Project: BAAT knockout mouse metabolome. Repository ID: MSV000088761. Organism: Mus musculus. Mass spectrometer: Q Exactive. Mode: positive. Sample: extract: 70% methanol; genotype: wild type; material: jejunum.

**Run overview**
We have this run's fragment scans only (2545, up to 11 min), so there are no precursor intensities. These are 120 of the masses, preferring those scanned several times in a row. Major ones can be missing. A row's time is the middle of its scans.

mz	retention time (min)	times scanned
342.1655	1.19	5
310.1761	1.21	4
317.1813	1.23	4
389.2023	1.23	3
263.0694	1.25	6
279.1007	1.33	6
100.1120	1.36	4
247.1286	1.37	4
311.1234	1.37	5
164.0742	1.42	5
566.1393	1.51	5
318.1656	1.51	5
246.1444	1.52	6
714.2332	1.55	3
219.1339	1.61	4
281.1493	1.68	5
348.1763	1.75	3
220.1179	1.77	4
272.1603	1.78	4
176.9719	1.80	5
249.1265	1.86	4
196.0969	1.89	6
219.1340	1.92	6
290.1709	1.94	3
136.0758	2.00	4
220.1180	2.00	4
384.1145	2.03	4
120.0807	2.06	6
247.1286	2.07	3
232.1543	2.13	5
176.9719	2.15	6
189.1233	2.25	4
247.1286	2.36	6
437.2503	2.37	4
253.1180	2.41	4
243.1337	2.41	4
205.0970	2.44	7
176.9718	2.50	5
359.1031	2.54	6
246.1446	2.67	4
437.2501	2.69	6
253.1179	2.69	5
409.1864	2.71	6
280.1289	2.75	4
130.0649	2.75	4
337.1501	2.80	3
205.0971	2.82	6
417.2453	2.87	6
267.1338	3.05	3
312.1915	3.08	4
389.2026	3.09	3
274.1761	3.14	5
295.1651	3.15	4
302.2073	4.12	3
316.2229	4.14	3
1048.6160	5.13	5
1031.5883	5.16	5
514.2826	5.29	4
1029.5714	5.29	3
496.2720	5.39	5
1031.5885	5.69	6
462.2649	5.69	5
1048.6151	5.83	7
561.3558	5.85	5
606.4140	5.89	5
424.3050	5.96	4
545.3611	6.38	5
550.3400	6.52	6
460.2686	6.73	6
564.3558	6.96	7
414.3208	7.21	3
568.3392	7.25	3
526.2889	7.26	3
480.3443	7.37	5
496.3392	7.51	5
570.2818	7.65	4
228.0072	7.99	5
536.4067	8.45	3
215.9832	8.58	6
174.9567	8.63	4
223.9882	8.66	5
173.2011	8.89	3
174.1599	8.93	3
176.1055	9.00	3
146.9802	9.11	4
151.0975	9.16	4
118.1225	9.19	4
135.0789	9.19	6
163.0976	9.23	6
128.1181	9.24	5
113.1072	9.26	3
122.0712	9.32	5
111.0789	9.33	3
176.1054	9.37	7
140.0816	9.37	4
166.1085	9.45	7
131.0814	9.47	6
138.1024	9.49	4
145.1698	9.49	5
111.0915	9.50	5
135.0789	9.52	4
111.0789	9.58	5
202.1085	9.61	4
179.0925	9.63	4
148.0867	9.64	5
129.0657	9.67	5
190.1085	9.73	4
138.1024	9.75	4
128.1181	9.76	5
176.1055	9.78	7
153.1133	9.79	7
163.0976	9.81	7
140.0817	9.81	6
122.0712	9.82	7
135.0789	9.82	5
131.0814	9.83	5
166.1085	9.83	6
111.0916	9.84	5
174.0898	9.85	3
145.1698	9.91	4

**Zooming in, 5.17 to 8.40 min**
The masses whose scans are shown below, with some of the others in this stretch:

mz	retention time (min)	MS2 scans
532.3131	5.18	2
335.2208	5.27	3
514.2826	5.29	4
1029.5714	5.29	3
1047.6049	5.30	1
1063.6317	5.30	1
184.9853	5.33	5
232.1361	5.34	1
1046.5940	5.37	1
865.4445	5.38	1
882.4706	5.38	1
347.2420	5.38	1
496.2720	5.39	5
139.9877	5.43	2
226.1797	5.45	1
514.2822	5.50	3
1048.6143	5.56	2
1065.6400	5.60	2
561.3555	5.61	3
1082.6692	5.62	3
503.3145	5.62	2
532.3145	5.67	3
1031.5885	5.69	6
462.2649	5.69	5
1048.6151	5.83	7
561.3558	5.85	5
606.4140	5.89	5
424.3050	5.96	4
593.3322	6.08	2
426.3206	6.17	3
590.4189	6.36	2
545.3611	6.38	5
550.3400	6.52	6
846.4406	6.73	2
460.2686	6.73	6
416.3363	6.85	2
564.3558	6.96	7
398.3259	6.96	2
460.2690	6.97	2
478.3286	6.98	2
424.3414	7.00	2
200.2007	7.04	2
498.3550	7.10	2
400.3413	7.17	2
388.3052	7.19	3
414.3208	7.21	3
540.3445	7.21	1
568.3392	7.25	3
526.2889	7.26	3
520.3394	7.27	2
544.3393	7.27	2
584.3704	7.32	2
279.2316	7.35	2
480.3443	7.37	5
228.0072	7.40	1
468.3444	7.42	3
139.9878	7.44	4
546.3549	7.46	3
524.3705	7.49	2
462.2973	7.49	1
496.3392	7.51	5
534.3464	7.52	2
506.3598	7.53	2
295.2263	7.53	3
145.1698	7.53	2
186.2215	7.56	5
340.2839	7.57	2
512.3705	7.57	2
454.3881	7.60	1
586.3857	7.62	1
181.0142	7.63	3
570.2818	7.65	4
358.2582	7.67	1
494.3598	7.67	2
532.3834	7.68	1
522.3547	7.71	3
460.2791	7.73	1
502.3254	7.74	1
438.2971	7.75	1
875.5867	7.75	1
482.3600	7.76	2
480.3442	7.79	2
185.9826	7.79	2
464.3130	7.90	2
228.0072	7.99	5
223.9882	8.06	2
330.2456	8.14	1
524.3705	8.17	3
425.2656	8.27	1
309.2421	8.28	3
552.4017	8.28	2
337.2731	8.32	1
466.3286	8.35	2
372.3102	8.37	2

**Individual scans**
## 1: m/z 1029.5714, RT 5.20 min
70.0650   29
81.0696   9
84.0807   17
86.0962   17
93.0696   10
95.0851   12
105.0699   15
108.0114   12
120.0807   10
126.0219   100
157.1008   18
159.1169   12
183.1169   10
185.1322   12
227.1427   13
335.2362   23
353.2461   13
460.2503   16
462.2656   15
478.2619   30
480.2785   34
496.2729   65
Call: Small ions: 159.1169 C12H15+, 157.1008 C12H13+, 120.0807 C8H10N+, 105.0699 C8H9+, 95.0851 C7H11+, 93.0696 C7H9+, 86.0962 C5H12N+, 84.0807 C5H10N+, 81.0696 C6H9+, 70.0650 C4H8N+. Commonly read as 86.0962 (leucine or isoleucine immonium), 84.0807 (lysine or pipecolate immonium), 70.0650 (proline immonium), though other structures fit.

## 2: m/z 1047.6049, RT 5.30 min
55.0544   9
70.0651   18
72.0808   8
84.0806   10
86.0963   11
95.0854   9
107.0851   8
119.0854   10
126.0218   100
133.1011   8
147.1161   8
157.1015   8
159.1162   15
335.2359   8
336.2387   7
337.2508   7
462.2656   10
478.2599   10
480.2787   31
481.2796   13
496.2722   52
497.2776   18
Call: Small ions: 159.1162 C12H15+, 157.1015 C12H13+, 147.1161 C11H15+, 133.1011 C10H13+, 119.0854 C9H11+, 107.0851 C8H11+, 95.0854 C7H11+, 86.0963 C5H12N+, 84.0806 C5H10N+, 72.0808 C4H10N+, 70.0651 C4H8N+, 55.0544 C4H7+. Commonly read as 70.0651 (proline immonium), though other structures fit.

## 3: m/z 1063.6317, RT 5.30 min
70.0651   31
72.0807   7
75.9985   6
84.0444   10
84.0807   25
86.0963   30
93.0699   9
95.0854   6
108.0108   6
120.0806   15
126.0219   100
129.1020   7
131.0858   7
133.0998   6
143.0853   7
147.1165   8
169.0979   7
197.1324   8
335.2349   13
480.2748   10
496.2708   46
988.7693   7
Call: Small ions: 147.1165 C11H15+, 143.0853 C11H11+, 131.0858 C10H11+, 129.1020 C6H13N2O+, 120.0806 C8H10N+, 95.0854 C7H11+, 93.0699 C7H9+, 86.0963 C5H12N+, 84.0807 C5H10N+, 84.0444 C4H6NO+, 72.0807 C4H10N+, 70.0651 C4H8N+. Commonly read as 86.0963 (leucine or isoleucine immonium), 84.0807 (lysine or pipecolate immonium), 70.0651 (proline immonium), though other structures fit.

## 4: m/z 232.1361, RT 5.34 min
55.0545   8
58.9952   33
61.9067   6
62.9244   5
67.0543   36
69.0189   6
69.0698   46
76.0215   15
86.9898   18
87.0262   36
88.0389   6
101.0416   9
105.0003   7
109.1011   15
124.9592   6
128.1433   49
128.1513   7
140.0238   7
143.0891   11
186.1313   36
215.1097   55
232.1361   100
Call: [M+H]+ of C11H21NO2S; best candidate, uncertain: 2-heptyl-1,3-thiazolidine-4-carboxylic acid, CCCCCCCC1NC(C(=O)O)CS1. Class: Carboxylic acids and derivatives.
Structure candidates for C11H21NO2S [M+H]+, most likely first: 2-heptyl-1,3-thiazolidine-4-carboxylic acid, CCCCCCCC1NC(C(=O)O)CS1: 70% | 2-heptan-3-yl-1,3-thiazolidine-4-carboxylic acid, CCCCC(CC)C1NC(C(=O)O)CS1: 3% | something else: 27%
Assigned peaks: 232.1361 precursor | 215.1097 C11H19O2S+ (loss of NH3) | 186.1313 C10H20NS+ (loss of CH2O2) | 143.0891 C8H15S+ (loss of C3H7NO2) | 128.1433 C8H18N+ (loss of C3H4O2S) | 109.1011 C8H13+ (loss of C3H9NO2S) | 105.0003 C3H5O2S+ (loss of C8H17N) | 101.0416 C5H9S+ (loss of C6H13NO2) | 88.0389 C3H6NO2+ (loss of C8H16S) | 87.0262 C4H7S+ (loss of C7H15NO2) | 86.9898 C3H3OS+ (loss of C8H19NO) | 76.0215 C2H6NS+ (loss of C9H16O2) | 69.0698 C5H9+ (loss of C6H13NO2S) | 67.0543 C5H7+ (loss of C6H15NO2S) | 58.9952 C2H3S+ (loss of C9H19NO2) | 55.0545 C4H7+ (loss of C7H15NO2S)

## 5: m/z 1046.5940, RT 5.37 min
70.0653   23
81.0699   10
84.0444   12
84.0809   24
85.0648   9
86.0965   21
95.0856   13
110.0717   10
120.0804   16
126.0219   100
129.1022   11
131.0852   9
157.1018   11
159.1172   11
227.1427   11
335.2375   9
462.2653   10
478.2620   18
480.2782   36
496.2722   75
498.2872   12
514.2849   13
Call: Likely formula C27H38N4O6 ([2M+NH4]+, ion C54H80N9O12+). This ion alone may not settle the call.
Assigned peaks: 496.2722 C18H38N7O9+ | 335.2375 C24H31O+ | 227.1427 C16H19O+ | 159.1172 C12H15+ | 157.1018 C12H13+ | 131.0852 C10H11+ | 129.1022 C6H13N2O+ | 120.0804 C8H10N+ | 110.0717 C5H8N3+ | 95.0856 C7H11+ | 86.0965 C5H12N+ | 85.0648 C5H9O+ | 84.0809 C5H10N+ | 84.0444 C4H6NO+ | 81.0699 C6H9+ | 70.0653 C4H8N+

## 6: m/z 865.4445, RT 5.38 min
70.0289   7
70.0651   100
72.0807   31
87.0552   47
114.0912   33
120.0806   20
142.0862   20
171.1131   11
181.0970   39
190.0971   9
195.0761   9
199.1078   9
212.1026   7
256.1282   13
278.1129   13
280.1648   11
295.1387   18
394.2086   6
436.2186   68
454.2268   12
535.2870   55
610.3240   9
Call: Small ions: 171.1131 C8H15N2O2+, 142.0862 C7H12NO2+, 120.0806 C8H10N+, 114.0912 C6H12NO+, 87.0552 C3H7N2O+, 72.0807 C4H10N+, 70.0651 C4H8N+, 70.0289 C3H4NO+. Commonly read as 120.0806 (phenylalanine immonium), 70.0651 (proline immonium), though other structures fit.

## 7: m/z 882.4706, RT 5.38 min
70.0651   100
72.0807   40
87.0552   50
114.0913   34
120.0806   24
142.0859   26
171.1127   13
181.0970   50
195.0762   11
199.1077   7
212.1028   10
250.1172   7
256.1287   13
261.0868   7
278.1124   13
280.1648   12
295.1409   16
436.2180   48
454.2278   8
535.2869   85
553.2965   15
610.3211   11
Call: Small ions: 171.1127 C8H15N2O2+, 142.0859 C7H12NO2+, 120.0806 C8H10N+, 114.0913 C6H12NO+, 87.0552 C3H7N2O+, 72.0807 C4H10N+, 70.0651 C4H8N+. Commonly read as 120.0806 (phenylalanine immonium), 70.0651 (proline immonium), though other structures fit.

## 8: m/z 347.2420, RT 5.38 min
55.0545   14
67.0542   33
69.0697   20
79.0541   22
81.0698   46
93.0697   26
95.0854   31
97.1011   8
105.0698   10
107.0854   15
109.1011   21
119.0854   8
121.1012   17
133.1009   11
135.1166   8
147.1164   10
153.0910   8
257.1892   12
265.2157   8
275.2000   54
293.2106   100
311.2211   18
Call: Likely formula C18H34O6 ([M+H]+, ion C18H35O6+). Class: Fatty Acyls.
Assigned peaks: 311.2211 C18H31O4+ (loss of 2 H2O) | 293.2106 C18H29O3+ (loss of 3 H2O) | 275.2000 C18H27O2+ | 265.2157 C17H29O2+ | 257.1892 C18H25O+ | 153.0910 C9H13O2+ | 147.1164 C11H15+ | 135.1166 C10H15+ | 133.1009 C10H13+ | 121.1012 C9H13+ | 119.0854 C9H11+ | 109.1011 C8H13+ | 107.0854 C8H11+ | 105.0698 C8H9+ | 97.1011 C7H13+ | 95.0854 C7H11+ | 93.0697 C7H9+ | 81.0698 C6H9+ | 79.0541 C6H7+ | 69.0697 C5H9+ | 67.0542 C5H7+ | 55.0545 C4H7+

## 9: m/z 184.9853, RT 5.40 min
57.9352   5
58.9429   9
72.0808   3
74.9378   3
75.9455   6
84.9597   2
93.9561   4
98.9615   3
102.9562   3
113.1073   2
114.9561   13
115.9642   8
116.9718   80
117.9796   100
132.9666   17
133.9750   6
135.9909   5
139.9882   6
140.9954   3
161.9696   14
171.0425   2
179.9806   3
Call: Reads as inorganic or metal-containing ion.

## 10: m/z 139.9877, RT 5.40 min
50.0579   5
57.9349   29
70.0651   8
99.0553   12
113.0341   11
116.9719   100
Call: Reads as inorganic or metal-containing ion. This scan alone may not settle the call.

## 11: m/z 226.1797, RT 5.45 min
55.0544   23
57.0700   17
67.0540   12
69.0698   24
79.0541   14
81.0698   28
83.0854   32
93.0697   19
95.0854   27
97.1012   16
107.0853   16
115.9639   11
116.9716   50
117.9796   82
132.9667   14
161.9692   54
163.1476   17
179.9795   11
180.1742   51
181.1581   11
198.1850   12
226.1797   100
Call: Ion formula probably C13H24NO2+.
Structure candidates for C13H25NO3 [M+H-H2O]+, most likely first: 13-amino-13-oxotridecanoic acid, NC(=O)CCCCCCCCCCCC(=O)O (in silico): 11% | something else: 89%
Assigned peaks: 226.1797 precursor | 198.1850 C12H24NO+ (loss of CO) | 181.1581 C12H21O+ (loss of CH3NO) | 180.1742 C12H22N+ (loss of CH2O2) | 163.1476 C12H19+ (loss of CH5NO2) | 107.0853 C8H11+ (loss of C5H13NO2) | 97.1012 C7H13+ (loss of C6H11NO2) | 95.0854 C7H11+ (loss of C6H13NO2) | 93.0697 C7H9+ (loss of C6H15NO2) | 83.0854 C6H11+ (loss of C7H13NO2) | 81.0698 C6H9+ (loss of C7H15NO2) | 79.0541 C6H7+ (loss of C7H17NO2) | 69.0698 C5H9+ (loss of C8H15NO2) | 67.0540 C5H7+ (loss of C8H17NO2) | 57.0700 C4H9+ (loss of C9H15NO2) | 55.0544 C4H7+ (loss of C9H17NO2)

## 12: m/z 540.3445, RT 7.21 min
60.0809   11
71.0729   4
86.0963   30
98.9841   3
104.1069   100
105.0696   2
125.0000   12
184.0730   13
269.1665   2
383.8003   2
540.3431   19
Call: Composition C29H51NO6P+; not identified further. Class: Glycerophospholipids.
Assigned peaks: 540.3431 precursor | 184.0730 C5H15NO4P+ | 125.0000 C2H6O4P+ | 104.1069 C5H14NO+ | 86.0963 C5H12N+ | 60.0809 C3H10N+

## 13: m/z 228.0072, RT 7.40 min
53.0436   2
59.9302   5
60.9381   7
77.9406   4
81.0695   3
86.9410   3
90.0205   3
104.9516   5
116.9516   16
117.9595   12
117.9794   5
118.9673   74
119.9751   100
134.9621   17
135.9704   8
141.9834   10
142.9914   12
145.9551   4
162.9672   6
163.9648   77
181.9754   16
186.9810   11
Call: Reads as inorganic or metal-containing ion.

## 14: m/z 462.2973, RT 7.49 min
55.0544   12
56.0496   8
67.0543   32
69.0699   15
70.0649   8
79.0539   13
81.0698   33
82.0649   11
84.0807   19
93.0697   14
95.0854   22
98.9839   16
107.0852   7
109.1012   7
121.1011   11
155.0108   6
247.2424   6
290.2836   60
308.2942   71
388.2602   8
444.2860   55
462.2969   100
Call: Likely the lipid LPE O-18:3 (C23H44NO6P, [M+H]+).
Assigned peaks: 462.2969 precursor | 444.2860 C23H43NO5P+ (loss of H2O) | 388.2602 C20H39NO4P+ (loss of C3H6O2) | 308.2942 C20H38NO+ (loss of C3H7O5P) | 290.2836 C20H36N+ (loss of C3H9O6P) | 247.2424 C18H31+ | 155.0108 C3H8O5P+ | 121.1011 C9H13+ | 109.1012 C8H13+ | 107.0852 C8H11+ | 98.9839 H4O4P+ | 95.0854 C7H11+ | 93.0697 C7H9+ | 84.0807 C5H10N+ | 82.0649 C5H8N+ | 81.0698 C6H9+ | 79.0539 C6H7+ | 70.0649 C4H8N+ | 69.0699 C5H9+ | 67.0543 C5H7+ | 56.0496 C3H6N+ | 55.0544 C4H7+

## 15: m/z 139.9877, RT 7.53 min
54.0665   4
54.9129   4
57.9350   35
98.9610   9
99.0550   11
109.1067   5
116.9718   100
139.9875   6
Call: Reads as inorganic or metal-containing ion. This scan alone may not settle the call.

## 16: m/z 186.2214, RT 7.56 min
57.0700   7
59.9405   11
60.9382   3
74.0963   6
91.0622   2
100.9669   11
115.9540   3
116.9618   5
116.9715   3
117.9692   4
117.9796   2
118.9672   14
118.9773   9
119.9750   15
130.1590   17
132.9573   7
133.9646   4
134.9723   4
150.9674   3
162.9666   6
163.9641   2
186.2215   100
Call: Composition C12H28N+; not identified further.

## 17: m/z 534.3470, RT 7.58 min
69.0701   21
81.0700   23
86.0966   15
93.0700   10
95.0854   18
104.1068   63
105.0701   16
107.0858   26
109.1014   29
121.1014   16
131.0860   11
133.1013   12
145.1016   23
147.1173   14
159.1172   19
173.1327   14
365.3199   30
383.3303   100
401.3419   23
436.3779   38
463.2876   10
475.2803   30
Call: Ion formula probably C27H52NO7S+. This scan alone may not settle the call.
Assigned peaks: 463.2876 C27H43O4S+ | 436.3779 C27H50NO3+ (loss of H2O4S) | 173.1327 C13H17+ | 159.1172 C12H15+ | 147.1173 C11H15+ | 145.1016 C11H13+ | 133.1013 C10H13+ | 131.0860 C10H11+ | 121.1014 C9H13+ | 109.1014 C8H13+ | 107.0858 C8H11+ | 105.0701 C8H9+ | 95.0854 C7H11+ | 93.0700 C7H9+ | 81.0700 C6H9+ | 69.0701 C5H9+

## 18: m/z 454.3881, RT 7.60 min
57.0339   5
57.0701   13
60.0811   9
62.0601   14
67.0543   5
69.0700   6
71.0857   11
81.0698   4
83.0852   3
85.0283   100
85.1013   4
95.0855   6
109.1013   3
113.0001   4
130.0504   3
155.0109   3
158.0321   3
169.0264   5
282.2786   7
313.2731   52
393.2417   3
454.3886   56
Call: Composition C27H52NO4+; not identified further. Class: Fatty Acyls. This scan alone may not settle the call.
Assigned peaks: 454.3886 precursor | 313.2731 C19H37O3+ (loss of C8H15NO) | 282.2786 C18H36NO+ (loss of C9H16O3) | 95.0855 C7H11+ | 85.0283 C4H5O2+ | 81.0698 C6H9+ | 71.0857 C5H11+ | 69.0700 C5H9+ | 67.0543 C5H7+ | 62.0601 C2H8NO+ | 60.0811 C3H10N+ | 57.0701 C4H9+ | 57.0339 C3H5O+

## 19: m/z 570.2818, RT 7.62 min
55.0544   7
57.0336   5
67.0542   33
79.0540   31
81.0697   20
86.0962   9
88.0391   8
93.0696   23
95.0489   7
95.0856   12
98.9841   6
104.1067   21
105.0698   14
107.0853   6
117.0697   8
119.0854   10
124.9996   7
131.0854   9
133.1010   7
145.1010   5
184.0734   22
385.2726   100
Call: A weak lead: LPS 22:6, C28H44NO9P, [M+H]+.
Assigned peaks: 385.2726 C25H37O3+ (loss of C3H8NO6P) | 184.0734 C5H15NO4P+ | 145.1010 C11H13+ | 133.1010 C10H13+ | 131.0854 C10H11+ | 124.9996 C2H6O4P+ | 119.0854 C9H11+ | 117.0697 C9H9+ | 107.0853 C8H11+ | 105.0698 C8H9+ | 104.1067 C5H14NO+ | 98.9841 H4O4P+ | 95.0856 C7H11+ | 95.0489 C6H7O+ | 93.0696 C7H9+ | 88.0391 C3H6NO2+ | 86.0962 C5H12N+ | 81.0697 C6H9+ | 79.0540 C6H7+ | 67.0542 C5H7+ | 57.0336 C3H5O+ | 55.0544 C4H7+

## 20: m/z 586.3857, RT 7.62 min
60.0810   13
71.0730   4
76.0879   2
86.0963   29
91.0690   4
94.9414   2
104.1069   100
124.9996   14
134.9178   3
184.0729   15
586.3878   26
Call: A weak lead: LPC 23:4, C31H56NO7P, [M+H]+.
Assigned peaks: 586.3878 precursor | 184.0729 C5H15NO4P+ | 124.9996 C2H6O4P+ | 104.1069 C5H14NO+ | 86.0963 C5H12N+ | 60.0810 C3H10N+

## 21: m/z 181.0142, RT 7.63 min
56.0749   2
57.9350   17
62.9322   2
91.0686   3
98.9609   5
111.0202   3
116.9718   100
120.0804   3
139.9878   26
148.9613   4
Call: Reads as inorganic or metal-containing ion.

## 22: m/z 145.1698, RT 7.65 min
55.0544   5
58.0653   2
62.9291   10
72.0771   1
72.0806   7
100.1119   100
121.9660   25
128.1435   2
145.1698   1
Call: Ion formula probably C8H21N2+.
Structure candidates for C8H20N2 [M+H]+, most likely first: 1-N,1-N,3-N,3-N-tetramethylbutane-1,3-diamine, CC(CCN(C)C)N(C)C: 10% | N',N'-dimethylhexane-1,6-diamine, CN(C)CCCCCCN: 7% | N,N'-diethylbutane-1,4-diamine, CCNCCCCNCC: 4% | something else: 79%
Assigned peaks: 145.1698 precursor | 100.1119 C6H14N+ (loss of C2H7N) | 72.0806 C4H10N+ (loss of C4H11N) | 55.0544 C4H7+

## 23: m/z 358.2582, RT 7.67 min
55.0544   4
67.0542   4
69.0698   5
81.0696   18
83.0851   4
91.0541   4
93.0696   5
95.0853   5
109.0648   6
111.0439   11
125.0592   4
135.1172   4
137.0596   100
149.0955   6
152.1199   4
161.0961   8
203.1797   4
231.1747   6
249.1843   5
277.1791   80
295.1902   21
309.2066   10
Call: [M+NH4]+ of C19H32O5; a weak lead is COC(=O)CCCCCCCCCCC1(OC)OC(=O)C(C)=C1C or something close to it.
Assigned peaks: 309.2066 C18H29O4+ | 295.1902 C17H27O4+ | 277.1791 C17H25O3+ | 249.1843 C16H25O2+ | 231.1747 C16H23O+ | 161.0961 C11H13O+ | 149.0955 C10H13O+ | 137.0596 C8H9O2+ | 135.1172 C10H15+ | 111.0439 C6H7O2+ | 109.0648 C7H9O+ | 95.0853 C7H11+ | 93.0696 C7H9+ | 91.0541 C7H7+ | 81.0696 C6H9+ | 69.0698 C5H9+ | 67.0542 C5H7+

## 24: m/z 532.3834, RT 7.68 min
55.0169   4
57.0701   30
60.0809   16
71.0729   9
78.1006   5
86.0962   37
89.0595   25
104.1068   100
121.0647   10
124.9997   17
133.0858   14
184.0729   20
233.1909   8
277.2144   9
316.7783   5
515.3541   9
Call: Ion formula probably C28H54NO8+.
Assigned peaks: 121.0647 C8H9O+ | 57.0701 C4H9+

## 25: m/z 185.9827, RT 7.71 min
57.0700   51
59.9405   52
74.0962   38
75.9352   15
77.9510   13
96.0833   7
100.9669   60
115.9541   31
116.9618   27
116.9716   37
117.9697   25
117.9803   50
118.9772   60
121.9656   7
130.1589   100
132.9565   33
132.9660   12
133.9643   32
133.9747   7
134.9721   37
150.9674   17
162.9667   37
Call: Reads as inorganic or metal-containing ion.

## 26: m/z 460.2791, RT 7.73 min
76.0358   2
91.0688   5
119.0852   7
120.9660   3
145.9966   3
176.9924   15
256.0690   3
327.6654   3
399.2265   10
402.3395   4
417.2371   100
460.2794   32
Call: A weak lead: LPE O-16:1, C21H44NO6P, [M+Na]+.
Assigned peaks: 460.2794 precursor | 417.2371 C19H39NaO6P+ (loss of C2H5N) | 399.2265 C19H37NaO5P+ (loss of C2H7NO) | 176.9924 C3H7NaO5P+ | 119.0852 C9H11+

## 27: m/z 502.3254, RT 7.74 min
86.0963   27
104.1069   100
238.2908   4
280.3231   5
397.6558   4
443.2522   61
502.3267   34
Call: Likely formula C24H50NO6P ([M+Na]+, ion C24H50NNaO6P+). Class: Glycerophospholipids.
Assigned peaks: 502.3267 precursor | 443.2522 C21H41NaO6P+ (loss of C3H9N) | 104.1069 C5H14NO+ | 86.0963 C5H12N+

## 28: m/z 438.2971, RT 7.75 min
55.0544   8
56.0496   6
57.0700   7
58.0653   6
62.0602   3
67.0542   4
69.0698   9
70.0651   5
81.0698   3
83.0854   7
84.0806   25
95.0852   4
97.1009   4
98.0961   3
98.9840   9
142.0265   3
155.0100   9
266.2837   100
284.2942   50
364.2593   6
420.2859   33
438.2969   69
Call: Elutes with scan 26, and the two masses fit one molecule, C21H44NO6P, as [M+Na]+ there and [M+H]+ here. Tentative: LPE O-16:1 (C21H44NO6P, [M+H]+). Belongs to ether lysophosphatidylethanolamine.
Assigned peaks: 438.2969 precursor | 420.2859 C21H43NO5P+ (loss of H2O) | 364.2593 C18H39NO4P+ (loss of C3H6O2) | 284.2942 C18H38NO+ (loss of C3H7O5P) | 266.2837 C18H36N+ (loss of C3H9O6P) | 155.0100 C3H8O5P+ | 142.0265 C2H9NO4P+ | 98.9840 H4O4P+ | 98.0961 C6H12N+ | 97.1009 C7H13+ | 95.0852 C7H11+ | 84.0806 C5H10N+ | 83.0854 C6H11+ | 81.0698 C6H9+

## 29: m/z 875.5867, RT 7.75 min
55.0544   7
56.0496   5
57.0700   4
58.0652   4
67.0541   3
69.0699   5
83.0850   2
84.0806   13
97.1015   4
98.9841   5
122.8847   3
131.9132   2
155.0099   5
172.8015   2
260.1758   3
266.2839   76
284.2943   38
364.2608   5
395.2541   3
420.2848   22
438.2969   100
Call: Elutes with scan 26, and the two masses fit one molecule, C21H44NO6P, as [M+Na]+ there and [2M+H]+ here. The ion is then C42H89N2O12P2+.
Assigned peaks: 438.2969 C21H45NO6P+ | 364.2608 C18H39NO4P+ | 284.2943 C18H38NO+ | 266.2839 C18H36N+ | 155.0099 C3H8O5P+ | 98.9841 H4O4P+ | 84.0806 C5H10N+ | 69.0699 C5H9+ | 58.0652 C3H8N+ | 57.0700 C4H9+ | 56.0496 C3H6N+ | 55.0544 C4H7+

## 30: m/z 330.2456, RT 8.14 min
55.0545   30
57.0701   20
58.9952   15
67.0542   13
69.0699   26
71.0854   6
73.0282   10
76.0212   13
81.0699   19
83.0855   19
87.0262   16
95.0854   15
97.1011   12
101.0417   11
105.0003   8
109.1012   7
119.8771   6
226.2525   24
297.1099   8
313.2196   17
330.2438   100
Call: Likely formula C18H35NO2S ([M+H]+, ion C18H36NO2S+). Class: Carboxylic acids and derivatives.
Structure candidates for C18H35NO2S [M+H]+, most likely first: CCCCCCCCCCCCCCC1NC(C(=O)O)CS1 (in silico): 21% | something else: 79%
Assigned peaks: 330.2438 precursor | 313.2196 C18H33O2S+ (loss of NH3) | 226.2525 C15H32N+ (loss of C3H4O2S) | 109.1012 C8H13+ | 105.0003 C3H5O2S+ | 101.0417 C5H9S+ | 97.1011 C7H13+ | 95.0854 C7H11+ | 87.0262 C4H7S+ | 83.0855 C6H11+ | 81.0699 C6H9+ | 76.0212 C2H6NS+ | 73.0282 C3H5O2+ | 71.0854 C5H11+ | 69.0699 C5H9+ | 67.0542 C5H7+ | 58.9952 C2H3S+ | 57.0701 C4H9+ | 55.0545 C4H7+

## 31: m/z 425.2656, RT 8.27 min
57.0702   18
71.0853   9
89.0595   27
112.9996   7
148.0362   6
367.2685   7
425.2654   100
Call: Composition C25H38NaO4+; not identified further. This ion alone may not settle the call.
Assigned peaks: 425.2654 precursor | 71.0853 C5H11+ | 57.0702 C4H9+

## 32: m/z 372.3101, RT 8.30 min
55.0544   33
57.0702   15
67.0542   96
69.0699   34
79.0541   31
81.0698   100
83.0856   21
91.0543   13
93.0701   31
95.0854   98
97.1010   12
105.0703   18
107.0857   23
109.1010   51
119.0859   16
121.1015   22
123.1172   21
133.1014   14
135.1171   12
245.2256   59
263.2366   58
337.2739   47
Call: [M+NH4]+ of C21H38O4. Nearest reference: MG 18:2; the fit is partial. The chain is known only by its carbons and double bonds.
Assigned peaks: 337.2739 C21H37O3+ (loss of H2O + NH3) | 263.2366 C18H31O+ | 245.2256 C18H29+ | 135.1171 C10H15+ | 133.1014 C10H13+ | 123.1172 C9H15+ | 121.1015 C9H13+ | 119.0859 C9H11+ | 109.1010 C8H13+ | 107.0857 C8H11+ | 105.0703 C8H9+ | 97.1010 C7H13+ | 95.0854 C7H11+ | 93.0701 C7H9+ | 91.0543 C7H7+ | 83.0856 C6H11+ | 81.0698 C6H9+ | 79.0541 C6H7+

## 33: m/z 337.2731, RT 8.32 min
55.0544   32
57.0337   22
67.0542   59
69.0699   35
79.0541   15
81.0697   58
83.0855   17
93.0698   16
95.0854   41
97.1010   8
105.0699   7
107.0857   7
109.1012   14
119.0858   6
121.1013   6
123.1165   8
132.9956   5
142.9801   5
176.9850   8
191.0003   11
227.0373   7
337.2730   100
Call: Elutes with scan 32, and together they fit one molecule, C21H38O4, as [M+NH4]+ there and [M+H-H2O]+ here. That would make the ion C21H37O3+.
Assigned peaks: 337.2730 precursor | 123.1165 C9H15+ | 121.1013 C9H13+ | 119.0858 C9H11+ | 109.1012 C8H13+ | 107.0857 C8H11+ | 105.0699 C8H9+ | 97.1010 C7H13+ | 95.0854 C7H11+ | 93.0698 C7H9+ | 83.0855 C6H11+ | 81.0697 C6H9+ | 79.0541 C6H7+ | 69.0699 C5H9+ | 67.0542 C5H7+ | 57.0337 C3H5O+ | 55.0544 C4H7+

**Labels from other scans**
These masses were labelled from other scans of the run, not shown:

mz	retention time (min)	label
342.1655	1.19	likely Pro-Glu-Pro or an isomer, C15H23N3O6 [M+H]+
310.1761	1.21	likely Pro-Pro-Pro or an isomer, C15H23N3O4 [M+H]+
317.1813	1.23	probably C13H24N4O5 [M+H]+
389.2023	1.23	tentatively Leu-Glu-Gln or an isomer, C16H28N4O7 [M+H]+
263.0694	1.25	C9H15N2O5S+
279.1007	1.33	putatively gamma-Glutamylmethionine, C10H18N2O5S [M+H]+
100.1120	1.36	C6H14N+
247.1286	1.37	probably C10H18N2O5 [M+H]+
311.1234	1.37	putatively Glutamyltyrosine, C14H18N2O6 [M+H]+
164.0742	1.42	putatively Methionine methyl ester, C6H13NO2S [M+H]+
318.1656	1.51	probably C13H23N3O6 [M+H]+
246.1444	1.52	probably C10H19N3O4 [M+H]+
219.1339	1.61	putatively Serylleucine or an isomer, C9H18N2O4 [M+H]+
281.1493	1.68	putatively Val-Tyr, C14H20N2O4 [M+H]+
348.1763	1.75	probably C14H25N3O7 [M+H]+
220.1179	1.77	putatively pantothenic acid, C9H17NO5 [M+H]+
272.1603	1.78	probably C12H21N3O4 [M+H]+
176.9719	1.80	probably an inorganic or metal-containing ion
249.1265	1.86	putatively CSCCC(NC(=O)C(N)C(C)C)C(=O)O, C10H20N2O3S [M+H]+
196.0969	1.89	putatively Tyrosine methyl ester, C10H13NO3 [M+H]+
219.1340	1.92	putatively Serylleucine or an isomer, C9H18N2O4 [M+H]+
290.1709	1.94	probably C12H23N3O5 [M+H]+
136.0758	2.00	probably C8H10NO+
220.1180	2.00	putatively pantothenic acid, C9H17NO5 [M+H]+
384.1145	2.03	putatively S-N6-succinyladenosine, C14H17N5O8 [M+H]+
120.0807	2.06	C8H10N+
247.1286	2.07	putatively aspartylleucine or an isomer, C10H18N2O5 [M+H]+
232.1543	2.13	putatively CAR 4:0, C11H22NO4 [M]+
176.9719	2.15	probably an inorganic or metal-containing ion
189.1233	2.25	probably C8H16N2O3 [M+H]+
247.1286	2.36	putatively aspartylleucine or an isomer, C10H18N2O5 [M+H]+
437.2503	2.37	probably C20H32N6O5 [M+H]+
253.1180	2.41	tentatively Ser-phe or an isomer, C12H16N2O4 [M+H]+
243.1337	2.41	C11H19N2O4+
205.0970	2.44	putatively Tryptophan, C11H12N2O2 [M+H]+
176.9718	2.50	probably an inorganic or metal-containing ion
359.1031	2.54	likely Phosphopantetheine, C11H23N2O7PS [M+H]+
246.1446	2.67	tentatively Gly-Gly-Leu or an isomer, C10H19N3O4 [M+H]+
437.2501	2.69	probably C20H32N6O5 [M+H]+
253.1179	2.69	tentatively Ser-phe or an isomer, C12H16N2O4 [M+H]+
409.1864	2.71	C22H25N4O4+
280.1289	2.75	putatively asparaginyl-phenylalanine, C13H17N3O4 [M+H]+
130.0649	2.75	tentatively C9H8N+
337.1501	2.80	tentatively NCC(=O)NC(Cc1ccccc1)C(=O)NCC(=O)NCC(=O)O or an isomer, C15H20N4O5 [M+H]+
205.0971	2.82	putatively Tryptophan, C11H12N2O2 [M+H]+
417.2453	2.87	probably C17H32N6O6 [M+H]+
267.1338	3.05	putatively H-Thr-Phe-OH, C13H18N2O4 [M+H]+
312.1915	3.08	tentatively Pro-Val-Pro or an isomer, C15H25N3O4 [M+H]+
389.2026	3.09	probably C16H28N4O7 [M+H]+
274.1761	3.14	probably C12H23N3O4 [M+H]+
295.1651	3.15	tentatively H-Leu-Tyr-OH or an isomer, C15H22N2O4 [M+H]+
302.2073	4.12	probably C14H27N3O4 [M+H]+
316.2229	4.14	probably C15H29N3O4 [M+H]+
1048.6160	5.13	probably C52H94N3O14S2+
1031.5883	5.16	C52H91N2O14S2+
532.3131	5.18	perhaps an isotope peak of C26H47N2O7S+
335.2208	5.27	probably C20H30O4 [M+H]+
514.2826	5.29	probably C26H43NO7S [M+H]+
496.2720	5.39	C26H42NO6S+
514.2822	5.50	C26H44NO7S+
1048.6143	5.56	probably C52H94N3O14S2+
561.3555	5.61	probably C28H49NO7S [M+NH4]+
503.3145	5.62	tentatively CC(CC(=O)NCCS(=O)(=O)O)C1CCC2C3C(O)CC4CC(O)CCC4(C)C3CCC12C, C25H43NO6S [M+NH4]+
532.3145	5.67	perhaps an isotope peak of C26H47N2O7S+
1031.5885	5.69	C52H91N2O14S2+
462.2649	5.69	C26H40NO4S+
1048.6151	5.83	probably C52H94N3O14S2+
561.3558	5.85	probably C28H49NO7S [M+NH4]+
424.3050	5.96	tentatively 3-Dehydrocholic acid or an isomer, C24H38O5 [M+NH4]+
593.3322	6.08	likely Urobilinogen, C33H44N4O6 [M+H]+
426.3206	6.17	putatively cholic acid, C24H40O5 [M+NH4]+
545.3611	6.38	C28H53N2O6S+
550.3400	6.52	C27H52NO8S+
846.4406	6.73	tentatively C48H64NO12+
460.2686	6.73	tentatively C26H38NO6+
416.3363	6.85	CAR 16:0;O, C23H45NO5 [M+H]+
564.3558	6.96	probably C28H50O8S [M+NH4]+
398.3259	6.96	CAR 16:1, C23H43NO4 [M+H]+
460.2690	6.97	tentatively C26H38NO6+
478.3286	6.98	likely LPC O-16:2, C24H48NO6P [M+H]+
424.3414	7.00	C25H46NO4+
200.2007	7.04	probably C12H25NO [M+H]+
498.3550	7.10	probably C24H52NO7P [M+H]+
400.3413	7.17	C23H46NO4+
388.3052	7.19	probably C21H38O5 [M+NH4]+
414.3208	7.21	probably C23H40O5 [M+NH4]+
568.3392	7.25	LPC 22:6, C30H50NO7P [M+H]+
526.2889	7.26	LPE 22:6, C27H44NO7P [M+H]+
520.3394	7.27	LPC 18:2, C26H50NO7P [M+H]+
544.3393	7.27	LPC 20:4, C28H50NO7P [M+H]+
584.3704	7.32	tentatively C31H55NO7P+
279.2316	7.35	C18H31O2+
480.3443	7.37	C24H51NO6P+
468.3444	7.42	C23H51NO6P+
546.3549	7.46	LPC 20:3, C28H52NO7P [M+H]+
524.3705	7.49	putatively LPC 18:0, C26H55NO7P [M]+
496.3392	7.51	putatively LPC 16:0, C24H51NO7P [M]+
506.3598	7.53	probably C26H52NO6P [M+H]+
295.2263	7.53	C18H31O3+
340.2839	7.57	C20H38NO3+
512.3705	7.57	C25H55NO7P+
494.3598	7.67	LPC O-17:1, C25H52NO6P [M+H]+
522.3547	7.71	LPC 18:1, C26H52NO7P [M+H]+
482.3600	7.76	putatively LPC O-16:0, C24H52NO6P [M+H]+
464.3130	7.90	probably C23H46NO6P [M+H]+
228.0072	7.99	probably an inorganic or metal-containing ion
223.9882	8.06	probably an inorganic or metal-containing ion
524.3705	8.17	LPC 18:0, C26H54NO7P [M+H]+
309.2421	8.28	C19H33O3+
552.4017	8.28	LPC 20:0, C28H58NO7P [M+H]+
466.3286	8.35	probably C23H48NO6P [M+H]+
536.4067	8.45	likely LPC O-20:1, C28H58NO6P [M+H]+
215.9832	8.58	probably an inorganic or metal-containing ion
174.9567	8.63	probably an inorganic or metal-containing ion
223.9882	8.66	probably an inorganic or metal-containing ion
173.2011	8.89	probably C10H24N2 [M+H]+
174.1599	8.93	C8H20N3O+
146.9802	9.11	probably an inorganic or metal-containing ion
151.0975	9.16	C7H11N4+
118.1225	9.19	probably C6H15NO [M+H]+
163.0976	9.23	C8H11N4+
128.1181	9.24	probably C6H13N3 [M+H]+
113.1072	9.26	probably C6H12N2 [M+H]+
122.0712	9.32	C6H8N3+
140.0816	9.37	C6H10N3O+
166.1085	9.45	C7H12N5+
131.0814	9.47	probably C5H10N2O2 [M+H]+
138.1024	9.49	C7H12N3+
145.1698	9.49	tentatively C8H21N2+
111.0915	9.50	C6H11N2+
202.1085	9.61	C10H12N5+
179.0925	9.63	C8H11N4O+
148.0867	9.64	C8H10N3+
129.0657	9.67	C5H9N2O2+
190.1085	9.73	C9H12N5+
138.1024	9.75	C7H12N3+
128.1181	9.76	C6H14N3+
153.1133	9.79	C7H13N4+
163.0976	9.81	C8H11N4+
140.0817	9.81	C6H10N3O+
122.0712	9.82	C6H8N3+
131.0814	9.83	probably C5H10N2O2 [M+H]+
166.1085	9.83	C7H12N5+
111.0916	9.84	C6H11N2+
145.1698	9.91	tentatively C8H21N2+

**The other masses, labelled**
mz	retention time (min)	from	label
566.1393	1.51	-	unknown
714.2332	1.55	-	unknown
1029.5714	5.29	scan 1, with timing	probably [2M+H]+ of the molecule that gives 1046.5940 (C27H38N4O6)
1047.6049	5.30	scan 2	unknown
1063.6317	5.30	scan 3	unknown
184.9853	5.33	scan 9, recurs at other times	probably an inorganic or metal-containing ion (perhaps background, or a peak's tail)
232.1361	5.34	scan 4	tentatively 2-heptyl-1,3-thiazolidine-4-carboxylic acid, C11H21NO2S [M+H]+
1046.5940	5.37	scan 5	probably C27H38N4O6 [2M+NH4]+
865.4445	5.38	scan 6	unknown
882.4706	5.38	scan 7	unknown
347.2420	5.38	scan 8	probably C18H34O6 [M+H]+
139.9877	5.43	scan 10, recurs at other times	probably an inorganic or metal-containing ion (perhaps background, or a peak's tail)
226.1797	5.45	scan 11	tentatively C13H24NO2+
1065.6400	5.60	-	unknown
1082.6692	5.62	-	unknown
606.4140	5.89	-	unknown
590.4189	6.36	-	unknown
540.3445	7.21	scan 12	C29H51NO6P+
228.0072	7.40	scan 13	probably an inorganic or metal-containing ion
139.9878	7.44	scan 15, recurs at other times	probably an inorganic or metal-containing ion (perhaps background, or a peak's tail)
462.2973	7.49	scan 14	likely LPE O-18:3, C23H44NO6P [M+H]+
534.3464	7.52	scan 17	tentatively C27H52NO7S+
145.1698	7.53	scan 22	tentatively C8H21N2+
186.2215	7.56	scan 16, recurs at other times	probably C12H28N+ (perhaps background, or a peak's tail)
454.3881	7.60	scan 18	probably C27H52NO4+
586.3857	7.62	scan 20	tentatively LPC 23:4, C31H56NO7P [M+H]+
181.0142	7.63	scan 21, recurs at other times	probably an inorganic or metal-containing ion (perhaps background, or a peak's tail)
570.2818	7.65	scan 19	tentatively LPS 22:6, C28H44NO9P [M+H]+
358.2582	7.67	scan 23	tentatively COC(=O)CCCCCCCCCCC1(OC)OC(=O)C(C)=C1C or an isomer, C19H32O5 [M+NH4]+
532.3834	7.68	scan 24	tentatively C28H54NO8+
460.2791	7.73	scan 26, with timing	probably [M+Na]+ of the molecule that gives 438.2971 (tentatively LPE O-16:1 or an isomer)
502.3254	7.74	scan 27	probably C24H50NO6P [M+Na]+
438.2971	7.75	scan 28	tentatively LPE O-16:1 or an isomer, C21H44NO6P [M+H]+
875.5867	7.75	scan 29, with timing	probably [2M+H]+ of the molecule that gives 438.2971 (tentatively LPE O-16:1 or an isomer)
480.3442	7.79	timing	probably [M+H]+ of the molecule that gives 502.3254 (C24H50NO6P)
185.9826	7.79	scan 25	probably an inorganic or metal-containing ion
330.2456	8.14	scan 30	probably C18H35NO2S [M+H]+
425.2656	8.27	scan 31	probably C25H38NaO4+
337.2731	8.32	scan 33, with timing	probably [M+H-H2O]+ of the molecule that gives 372.3102 (tentatively MG 18:2 or an isomer)
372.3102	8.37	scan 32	tentatively MG 18:2 or an isomer, C21H38O4 [M+NH4]+
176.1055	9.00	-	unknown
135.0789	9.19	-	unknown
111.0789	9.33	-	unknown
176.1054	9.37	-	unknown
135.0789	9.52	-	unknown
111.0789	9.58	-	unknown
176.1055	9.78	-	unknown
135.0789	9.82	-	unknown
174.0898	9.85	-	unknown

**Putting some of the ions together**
- At 5.37 min, 2 masses probably come from one molecule, C27H38N4O6: 1046.5940 [2M+NH4]+ and 1029.5714 [2M+H]+.
- At 7.74 min, 2 masses probably come from one molecule, C24H50NO6P: 502.3254 [M+Na]+ and 480.3442 [M+H]+.
- At 7.75 min, 3 masses probably come from one molecule, tentatively LPE O-16:1 or an isomer (C21H44NO6P): 438.2971 [M+H]+, 460.2791 [M+Na]+ and 875.5867 [2M+H]+.
- At 8.37 min, 2 masses probably come from one molecule, tentatively MG 18:2 or an isomer (C21H38O4): 372.3102 [M+NH4]+ and 337.2731 [M+H-H2O]+.